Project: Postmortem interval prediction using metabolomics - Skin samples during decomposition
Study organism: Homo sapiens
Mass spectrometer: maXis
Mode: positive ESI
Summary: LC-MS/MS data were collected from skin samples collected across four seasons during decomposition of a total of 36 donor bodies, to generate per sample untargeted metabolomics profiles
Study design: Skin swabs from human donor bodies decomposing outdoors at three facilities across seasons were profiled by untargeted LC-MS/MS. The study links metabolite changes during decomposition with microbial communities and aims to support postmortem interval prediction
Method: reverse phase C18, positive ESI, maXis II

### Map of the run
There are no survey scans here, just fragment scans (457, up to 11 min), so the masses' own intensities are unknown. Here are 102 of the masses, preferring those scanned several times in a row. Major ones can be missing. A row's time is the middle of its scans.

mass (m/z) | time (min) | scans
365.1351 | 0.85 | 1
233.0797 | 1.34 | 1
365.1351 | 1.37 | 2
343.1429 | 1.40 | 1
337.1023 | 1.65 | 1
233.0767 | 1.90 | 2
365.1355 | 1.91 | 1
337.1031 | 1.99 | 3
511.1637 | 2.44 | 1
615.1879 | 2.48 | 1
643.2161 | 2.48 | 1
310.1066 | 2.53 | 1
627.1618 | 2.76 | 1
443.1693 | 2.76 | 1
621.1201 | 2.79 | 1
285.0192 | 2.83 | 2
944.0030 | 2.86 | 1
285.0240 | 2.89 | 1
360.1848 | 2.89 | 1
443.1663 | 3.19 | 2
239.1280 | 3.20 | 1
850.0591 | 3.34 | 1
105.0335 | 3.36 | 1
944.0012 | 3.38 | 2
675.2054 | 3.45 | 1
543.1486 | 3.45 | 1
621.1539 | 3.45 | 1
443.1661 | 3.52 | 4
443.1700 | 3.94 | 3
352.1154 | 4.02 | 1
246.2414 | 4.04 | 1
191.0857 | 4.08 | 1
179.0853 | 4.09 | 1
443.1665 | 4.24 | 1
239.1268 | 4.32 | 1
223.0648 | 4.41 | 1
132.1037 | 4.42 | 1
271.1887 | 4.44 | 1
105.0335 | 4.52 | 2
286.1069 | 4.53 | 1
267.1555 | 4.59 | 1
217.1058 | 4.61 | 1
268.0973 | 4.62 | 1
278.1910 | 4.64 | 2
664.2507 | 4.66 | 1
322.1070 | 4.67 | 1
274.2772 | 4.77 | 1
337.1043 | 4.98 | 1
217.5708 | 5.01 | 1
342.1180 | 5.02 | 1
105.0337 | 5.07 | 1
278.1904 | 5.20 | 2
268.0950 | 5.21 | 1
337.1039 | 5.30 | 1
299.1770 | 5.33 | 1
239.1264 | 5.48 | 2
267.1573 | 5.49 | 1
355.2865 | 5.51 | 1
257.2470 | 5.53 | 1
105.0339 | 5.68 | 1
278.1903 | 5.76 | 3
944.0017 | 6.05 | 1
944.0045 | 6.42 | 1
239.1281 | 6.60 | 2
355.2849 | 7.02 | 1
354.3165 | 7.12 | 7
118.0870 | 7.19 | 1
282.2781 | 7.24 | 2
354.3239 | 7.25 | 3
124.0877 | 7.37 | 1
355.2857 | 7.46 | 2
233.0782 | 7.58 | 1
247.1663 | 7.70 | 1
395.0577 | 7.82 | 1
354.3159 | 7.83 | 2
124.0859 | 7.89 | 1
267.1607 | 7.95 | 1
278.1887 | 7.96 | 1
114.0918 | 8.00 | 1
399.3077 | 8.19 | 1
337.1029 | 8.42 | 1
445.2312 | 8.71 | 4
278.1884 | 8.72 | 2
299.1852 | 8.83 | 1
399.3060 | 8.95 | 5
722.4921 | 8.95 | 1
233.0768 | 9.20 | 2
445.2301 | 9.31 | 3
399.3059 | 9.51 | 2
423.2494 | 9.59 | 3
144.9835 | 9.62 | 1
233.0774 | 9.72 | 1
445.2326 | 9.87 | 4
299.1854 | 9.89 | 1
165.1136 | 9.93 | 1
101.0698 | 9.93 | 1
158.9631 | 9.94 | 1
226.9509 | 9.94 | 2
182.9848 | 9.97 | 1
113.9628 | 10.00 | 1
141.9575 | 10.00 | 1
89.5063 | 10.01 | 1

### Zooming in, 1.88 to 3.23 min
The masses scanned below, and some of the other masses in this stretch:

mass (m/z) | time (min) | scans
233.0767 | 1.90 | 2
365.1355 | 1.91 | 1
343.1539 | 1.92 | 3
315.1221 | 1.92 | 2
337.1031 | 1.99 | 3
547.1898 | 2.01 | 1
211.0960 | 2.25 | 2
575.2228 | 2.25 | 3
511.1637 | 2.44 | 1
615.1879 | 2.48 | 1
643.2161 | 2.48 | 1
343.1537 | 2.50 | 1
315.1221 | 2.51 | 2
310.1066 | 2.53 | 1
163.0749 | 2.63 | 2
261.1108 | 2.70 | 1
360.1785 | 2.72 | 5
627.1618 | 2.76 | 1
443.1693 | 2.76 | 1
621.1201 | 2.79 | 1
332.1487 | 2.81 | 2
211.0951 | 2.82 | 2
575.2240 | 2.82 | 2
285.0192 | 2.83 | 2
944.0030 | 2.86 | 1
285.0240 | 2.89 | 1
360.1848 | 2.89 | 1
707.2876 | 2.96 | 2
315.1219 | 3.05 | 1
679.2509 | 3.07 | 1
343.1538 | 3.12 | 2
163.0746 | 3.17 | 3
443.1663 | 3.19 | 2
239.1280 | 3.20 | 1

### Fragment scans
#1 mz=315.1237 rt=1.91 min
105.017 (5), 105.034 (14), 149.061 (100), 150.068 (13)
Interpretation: [M+H]+ of C18H18O5, probably Diethylene glycol dibenzoate, O=C(OCCOCCOC(=O)c1ccccc1)c1ccccc1. (p = 0.89).
Peak formulas, by exact mass:
  149.061: C9H9O2+
  105.034: C7H5O+ benzoyl
  105.017: C3H5O4+
Possible structures for C18H18O5 [M+H]+ (probability):
  Diethylene glycol dibenzoate, O=C(OCCOCCOC(=O)c1ccccc1)c1ccccc1 (0.89)
  other (0.11)

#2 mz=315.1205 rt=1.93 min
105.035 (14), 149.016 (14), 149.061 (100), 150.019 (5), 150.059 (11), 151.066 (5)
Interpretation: [M+H]+ of C18H18O5, probably Diethylene glycol dibenzoate, O=C(OCCOCCOC(=O)c1ccccc1)c1ccccc1. This scan alone may not settle the call. (p = 0.87).
Peak formulas, by exact mass:
  149.061: C9H9O2+
  105.035: C7H5O+ benzoyl
Possible structures for C18H18O5 [M+H]+ (probability):
  Diethylene glycol dibenzoate, O=C(OCCOCCOC(=O)c1ccccc1)c1ccccc1 (0.87)
  other (0.13)

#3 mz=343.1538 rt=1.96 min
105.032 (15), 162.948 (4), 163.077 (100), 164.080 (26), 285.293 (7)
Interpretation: Likely Di(propylene glycol) dibenzoate, CC(COCC(C)OC(=O)c1ccccc1)OC(=O)c1ccccc1 or a close isomer (C20H22O5, [M+H]+). This scan alone may not settle the call. (p = 0.79).
Peak formulas, by exact mass:
  163.077: C10H11O2+
Possible structures for C20H22O5 [M+H]+ (probability):
  Di(propylene glycol) dibenzoate, CC(COCC(C)OC(=O)c1ccccc1)OC(=O)c1ccccc1 (0.39)
  2-(2-benzoyloxypropoxy)propyl benzoate, CC(COC(=O)c1ccccc1)OCC(C)OC(=O)c1ccccc1 (0.09)
  3-(3-benzoyloxypropoxy)propyl benzoate, O=C(OCCCOCCCOC(=O)c1ccccc1)c1ccccc1 (0.08)
  2-(1-benzoyloxypropan-2-yloxy)propyl benzoate, CC(COC(=O)c1ccccc1)OC(C)COC(=O)c1ccccc1 (0.07)
  other (0.37)

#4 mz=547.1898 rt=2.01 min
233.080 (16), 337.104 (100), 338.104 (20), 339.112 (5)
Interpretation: Formula candidates: C26H31N2O11+ 0.15.

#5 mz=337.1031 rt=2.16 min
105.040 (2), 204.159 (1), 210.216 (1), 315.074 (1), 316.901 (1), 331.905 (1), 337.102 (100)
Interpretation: Tentative composition C18H18NaO5+. This ion alone may not settle the call.

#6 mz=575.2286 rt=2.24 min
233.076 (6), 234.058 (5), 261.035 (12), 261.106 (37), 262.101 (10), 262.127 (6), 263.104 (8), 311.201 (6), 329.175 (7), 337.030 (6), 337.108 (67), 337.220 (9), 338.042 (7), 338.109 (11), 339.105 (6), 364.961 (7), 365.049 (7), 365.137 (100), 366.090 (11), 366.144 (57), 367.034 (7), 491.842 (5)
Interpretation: Ion C31H36NaO9+, likely [M+Na]+ of C31H36O9; structure open. This scan alone may not settle the call. (p = 0.74).
Peak formulas, by exact mass:
  337.030: C16H10NaO7+

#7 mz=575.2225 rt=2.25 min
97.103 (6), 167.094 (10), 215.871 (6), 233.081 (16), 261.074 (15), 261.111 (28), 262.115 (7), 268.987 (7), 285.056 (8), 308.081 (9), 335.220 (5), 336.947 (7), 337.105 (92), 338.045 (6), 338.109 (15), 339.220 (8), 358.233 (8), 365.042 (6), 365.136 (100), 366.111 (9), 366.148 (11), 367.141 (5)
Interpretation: Ion C31H36NaO9+, likely [M+Na]+ of C31H36O9; structure open. (p = 0.75).
Peak formulas, by exact mass:
  367.141: C18H23O8+
  339.220: C19H31O5+

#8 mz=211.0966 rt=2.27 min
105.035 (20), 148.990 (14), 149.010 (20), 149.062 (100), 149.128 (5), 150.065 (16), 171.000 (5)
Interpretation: Ion formula C11H15O4+; adduct and structure open. This scan alone may not settle the call. Much of the strong signal is not assigned to this ion.

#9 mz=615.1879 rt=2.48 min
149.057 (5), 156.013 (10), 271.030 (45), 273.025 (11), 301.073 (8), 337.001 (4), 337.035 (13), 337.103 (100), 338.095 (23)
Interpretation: Unknown.

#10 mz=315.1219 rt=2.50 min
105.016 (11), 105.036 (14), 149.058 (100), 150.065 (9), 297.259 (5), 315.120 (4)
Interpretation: Ion formula C18H19O5+; adduct and structure open. This scan alone may not settle the call. Much of the strong signal is not assigned to this ion.

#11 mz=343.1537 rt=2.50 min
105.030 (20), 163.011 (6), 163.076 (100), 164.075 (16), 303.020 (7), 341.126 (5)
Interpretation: Tentatively Di(propylene glycol) dibenzoate, CC(COCC(C)OC(=O)c1ccccc1)OC(=O)c1ccccc1 (C20H22O5, [M+H]+). This scan alone may not settle the call. (p = 0.50).
Peak formulas, by exact mass:
  163.076: C10H11O2+
Possible structures for C20H22O5 [M+H]+ (probability):
  Di(propylene glycol) dibenzoate, CC(COCC(C)OC(=O)c1ccccc1)OC(=O)c1ccccc1 (0.50)
  2-(2-benzoyloxypropoxy)propyl benzoate, CC(COC(=O)c1ccccc1)OCC(C)OC(=O)c1ccccc1 (0.07)
  3-(3-benzoyloxypropoxy)propyl benzoate, O=C(OCCCOCCCOC(=O)c1ccccc1)c1ccccc1 (0.05)
  other (0.38)

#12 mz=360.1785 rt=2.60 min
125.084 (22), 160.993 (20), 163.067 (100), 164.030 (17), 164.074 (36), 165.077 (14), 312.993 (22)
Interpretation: Tentative composition C20H26NO5+. This scan alone may not settle the call. Much of the strong signal is not assigned to this ion.

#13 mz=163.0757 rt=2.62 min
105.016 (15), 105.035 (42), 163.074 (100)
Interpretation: Ion formula C10H11O2+; adduct and structure open. This scan alone may not settle the call. (p = 0.97).
Peak formulas, by exact mass:
  163.074: C10H11O2+ (precursor)
  105.035: C7H5O+ loss of C3H6O
Possible structures (probability):
  Benzoylacetone, CC(=O)CC(=O)c1ccccc1 as [M+H]+ (0.21)
  Allyl benzoate, C=CCOC(=O)c1ccccc1 as [M+H]+ (0.09)
  3-hydroxypropyl benzoate, O=C(OCCCO)c1ccccc1 as [M+H-H2O]+ (0.08)
  other (0.62)

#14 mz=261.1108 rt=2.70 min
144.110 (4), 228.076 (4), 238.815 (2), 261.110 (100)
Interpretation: Tentative composition C13H18NaO4+. This ion alone may not settle the call.

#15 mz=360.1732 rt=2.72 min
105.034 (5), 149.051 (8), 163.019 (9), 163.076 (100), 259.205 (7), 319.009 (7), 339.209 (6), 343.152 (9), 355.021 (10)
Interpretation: Formula candidates: C20H27NO3P+ 0.15.

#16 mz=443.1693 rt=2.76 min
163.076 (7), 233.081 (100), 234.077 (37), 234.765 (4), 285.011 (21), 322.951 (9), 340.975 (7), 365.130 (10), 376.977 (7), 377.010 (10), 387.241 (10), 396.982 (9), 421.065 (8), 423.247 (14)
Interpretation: Tentative composition C22H28NaO8+. This scan alone may not settle the call. (p = 0.76).
Peak formulas, by exact mass:
  233.081: C13H13O4+
  163.076: C10H11O2+

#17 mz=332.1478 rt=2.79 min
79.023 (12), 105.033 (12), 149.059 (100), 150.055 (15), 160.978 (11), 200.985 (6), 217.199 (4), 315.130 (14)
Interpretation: [M+NH4]+ of C18H18O5, probably Diethylene glycol dibenzoate, O=C(OCCOCCOC(=O)c1ccccc1)c1ccccc1. (p = 0.84).
Peak formulas, by exact mass:
  150.055: C8H8NO2+
  149.059: C9H9O2+
  105.033: C7H5O+ benzoyl
Possible structures for C18H18O5 [M+NH4]+ (probability):
  Diethylene glycol dibenzoate, O=C(OCCOCCOC(=O)c1ccccc1)c1ccccc1 (0.84)
  other (0.16)

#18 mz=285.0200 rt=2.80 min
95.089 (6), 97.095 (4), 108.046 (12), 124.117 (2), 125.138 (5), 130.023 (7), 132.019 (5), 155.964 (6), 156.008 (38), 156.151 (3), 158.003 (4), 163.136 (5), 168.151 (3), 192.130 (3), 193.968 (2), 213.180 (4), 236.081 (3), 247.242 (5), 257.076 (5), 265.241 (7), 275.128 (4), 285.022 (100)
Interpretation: [M+H]+ of C10H9ClN4O2S: Sulfaclozine, Nc1ccc(S(=O)(=O)Nc2cncc(Cl)n2)cc1, or an isomer much like it.

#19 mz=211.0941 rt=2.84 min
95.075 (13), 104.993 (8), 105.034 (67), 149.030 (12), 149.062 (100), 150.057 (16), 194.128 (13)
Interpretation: [M+H]+ of C11H14O4, probably 2-(2-Hydroxyethoxy)ethyl benzoate, O=C(OCCOCCO)c1ccccc1. This scan alone may not settle the call. (p = 0.75).
Peak formulas, by exact mass:
  149.062: C9H9O2+ loss of C2H6O2
  105.034: C7H5O+ benzoyl
Possible structures for C11H14O4 [M+H]+ (probability):
  2-(2-Hydroxyethoxy)ethyl benzoate, O=C(OCCOCCO)c1ccccc1 (0.75)
  other (0.25)

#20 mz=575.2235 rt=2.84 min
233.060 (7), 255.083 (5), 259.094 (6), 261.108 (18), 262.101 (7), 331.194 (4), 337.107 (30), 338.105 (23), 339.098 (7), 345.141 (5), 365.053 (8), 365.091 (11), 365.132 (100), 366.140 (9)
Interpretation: Ion C31H36NaO9+, likely [M+Na]+ of C31H36O9; structure open. (p = 0.75).
Peak formulas, by exact mass:
  365.132: C20H22NaO5+
  365.091: C17H17O9+
  339.098: C21H16NaO3+
  331.194: C20H27O4+
  261.108: C13H18NaO4+

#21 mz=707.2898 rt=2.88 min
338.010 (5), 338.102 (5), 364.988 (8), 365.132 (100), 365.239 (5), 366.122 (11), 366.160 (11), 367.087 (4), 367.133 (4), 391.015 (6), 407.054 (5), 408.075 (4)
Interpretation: Unassigned.

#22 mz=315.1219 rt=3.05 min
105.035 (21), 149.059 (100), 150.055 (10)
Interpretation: [M+H]+ of C18H18O5, probably Diethylene glycol dibenzoate, O=C(OCCOCCOC(=O)c1ccccc1)c1ccccc1. (p = 0.82).
Peak formulas, by exact mass:
  149.059: C9H9O2+
  105.035: C7H5O+ benzoyl
Possible structures for C18H18O5 [M+H]+ (probability):
  Diethylene glycol dibenzoate, O=C(OCCOCCOC(=O)c1ccccc1)c1ccccc1 (0.82)
  other (0.18)

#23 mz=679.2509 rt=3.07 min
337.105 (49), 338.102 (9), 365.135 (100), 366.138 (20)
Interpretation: Formula candidates: C40H39O10+ 0.18.

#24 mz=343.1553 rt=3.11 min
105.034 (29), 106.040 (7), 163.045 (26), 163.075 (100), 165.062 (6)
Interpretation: [M+H]+ of C20H22O5; a weak lead is Di(propylene glycol) dibenzoate, CC(COCC(C)OC(=O)c1ccccc1)OC(=O)c1ccccc1 or something close to it. This scan alone may not settle the call. (p = 0.68).
Peak formulas, by exact mass:
  163.075: C10H11O2+
  105.034: C7H5O+
Possible structures for C20H22O5 [M+H]+ (probability):
  Di(propylene glycol) dibenzoate, CC(COCC(C)OC(=O)c1ccccc1)OC(=O)c1ccccc1 (0.35)
  2-(2-benzoyloxypropoxy)propyl benzoate, CC(COC(=O)c1ccccc1)OCC(C)OC(=O)c1ccccc1 (0.03)
  other (0.62)

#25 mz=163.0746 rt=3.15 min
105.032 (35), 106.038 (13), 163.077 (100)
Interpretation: Tentatively Benzoylacetone, CC(=O)CC(=O)c1ccccc1 (C10H10O2, [M+H]+). (p = 0.50).
Peak formulas, by exact mass:
  163.077: C10H11O2+ (precursor)
  105.032: C7H5O+ loss of C3H6O
Possible structures for C10H10O2 [M+H]+ (probability):
  Benzoylacetone, CC(=O)CC(=O)c1ccccc1 (0.50)
  Allyl benzoate, C=CCOC(=O)c1ccccc1 (0.14)
  other (0.36)

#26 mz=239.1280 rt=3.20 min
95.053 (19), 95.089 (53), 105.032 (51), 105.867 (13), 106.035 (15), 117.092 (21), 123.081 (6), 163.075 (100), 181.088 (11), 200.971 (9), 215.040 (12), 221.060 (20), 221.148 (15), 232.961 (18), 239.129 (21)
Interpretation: Ion formula C13H19O4+; adduct and structure open. This scan alone may not settle the call.

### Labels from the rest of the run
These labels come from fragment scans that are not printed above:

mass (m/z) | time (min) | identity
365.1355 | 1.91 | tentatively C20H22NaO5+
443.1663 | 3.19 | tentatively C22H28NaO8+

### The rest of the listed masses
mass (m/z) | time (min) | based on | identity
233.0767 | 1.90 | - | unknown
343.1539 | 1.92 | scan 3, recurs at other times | likely Di(propylene glycol) dibenzoate or an isomer, C20H22O5 [M+H]+, usually a lab contaminant (perhaps background, or a peak's tail)
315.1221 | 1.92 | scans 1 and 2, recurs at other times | likely Diethylene glycol dibenzoate, C18H18O5 [M+H]+, usually a lab contaminant (perhaps background, or a peak's tail)
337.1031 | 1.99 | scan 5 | tentatively C18H18NaO5+
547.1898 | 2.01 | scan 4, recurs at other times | unknown (perhaps background, or a peak's tail)
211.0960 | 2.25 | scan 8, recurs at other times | probably C11H15O4+ (the spectrum may be mixed) (perhaps background, or a peak's tail)
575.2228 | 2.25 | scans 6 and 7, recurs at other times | probably C31H36O9 [M+Na]+ (perhaps background, or a peak's tail)
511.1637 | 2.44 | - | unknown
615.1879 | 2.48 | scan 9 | unknown
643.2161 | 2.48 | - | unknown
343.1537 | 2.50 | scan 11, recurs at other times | tentatively Di(propylene glycol) dibenzoate, C20H22O5 [M+H]+, usually a lab contaminant (perhaps background, or a peak's tail)
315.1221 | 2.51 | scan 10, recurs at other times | probably C18H19O5+ (the spectrum may be mixed) (perhaps background, or a peak's tail)
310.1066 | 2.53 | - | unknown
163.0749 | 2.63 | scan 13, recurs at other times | probably C10H11O2+ (perhaps background, or a peak's tail)
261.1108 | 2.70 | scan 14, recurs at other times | tentatively C13H18NaO4+ (perhaps background, or a peak's tail)
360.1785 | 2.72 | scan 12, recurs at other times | tentatively C20H26NO5+ (the spectrum may be mixed) (perhaps background, or a peak's tail)
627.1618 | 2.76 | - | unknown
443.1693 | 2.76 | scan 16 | tentatively C22H28NaO8+
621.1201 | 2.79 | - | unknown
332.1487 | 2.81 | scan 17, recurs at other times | likely Diethylene glycol dibenzoate, C18H18O5 [M+NH4]+, usually a lab contaminant (perhaps background, or a peak's tail)
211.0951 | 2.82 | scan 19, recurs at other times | likely 2-(2-Hydroxyethoxy)ethyl benzoate, C11H14O4 [M+H]+, usually a lab contaminant (perhaps background, or a peak's tail)
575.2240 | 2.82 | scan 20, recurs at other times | probably C31H36O9 [M+Na]+ (perhaps background, or a peak's tail)
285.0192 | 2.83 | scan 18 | likely Sulfaclozine or an isomer, C10H9ClN4O2S [M+H]+, often an added standard
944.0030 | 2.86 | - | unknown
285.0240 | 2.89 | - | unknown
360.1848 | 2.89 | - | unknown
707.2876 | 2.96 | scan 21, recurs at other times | unknown (perhaps background, or a peak's tail)
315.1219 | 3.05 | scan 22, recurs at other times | likely Diethylene glycol dibenzoate, C18H18O5 [M+H]+, usually a lab contaminant (perhaps background, or a peak's tail)
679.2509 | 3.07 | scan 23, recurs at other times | unknown (perhaps background, or a peak's tail)
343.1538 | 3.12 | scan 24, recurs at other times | tentatively Di(propylene glycol) dibenzoate or an isomer, C20H22O5 [M+H]+, usually a lab contaminant (perhaps background, or a peak's tail)
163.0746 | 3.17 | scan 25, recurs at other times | tentatively Benzoylacetone, C10H10O2 [M+H]+ (perhaps background, or a peak's tail)
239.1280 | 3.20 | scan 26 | probably C13H19O4+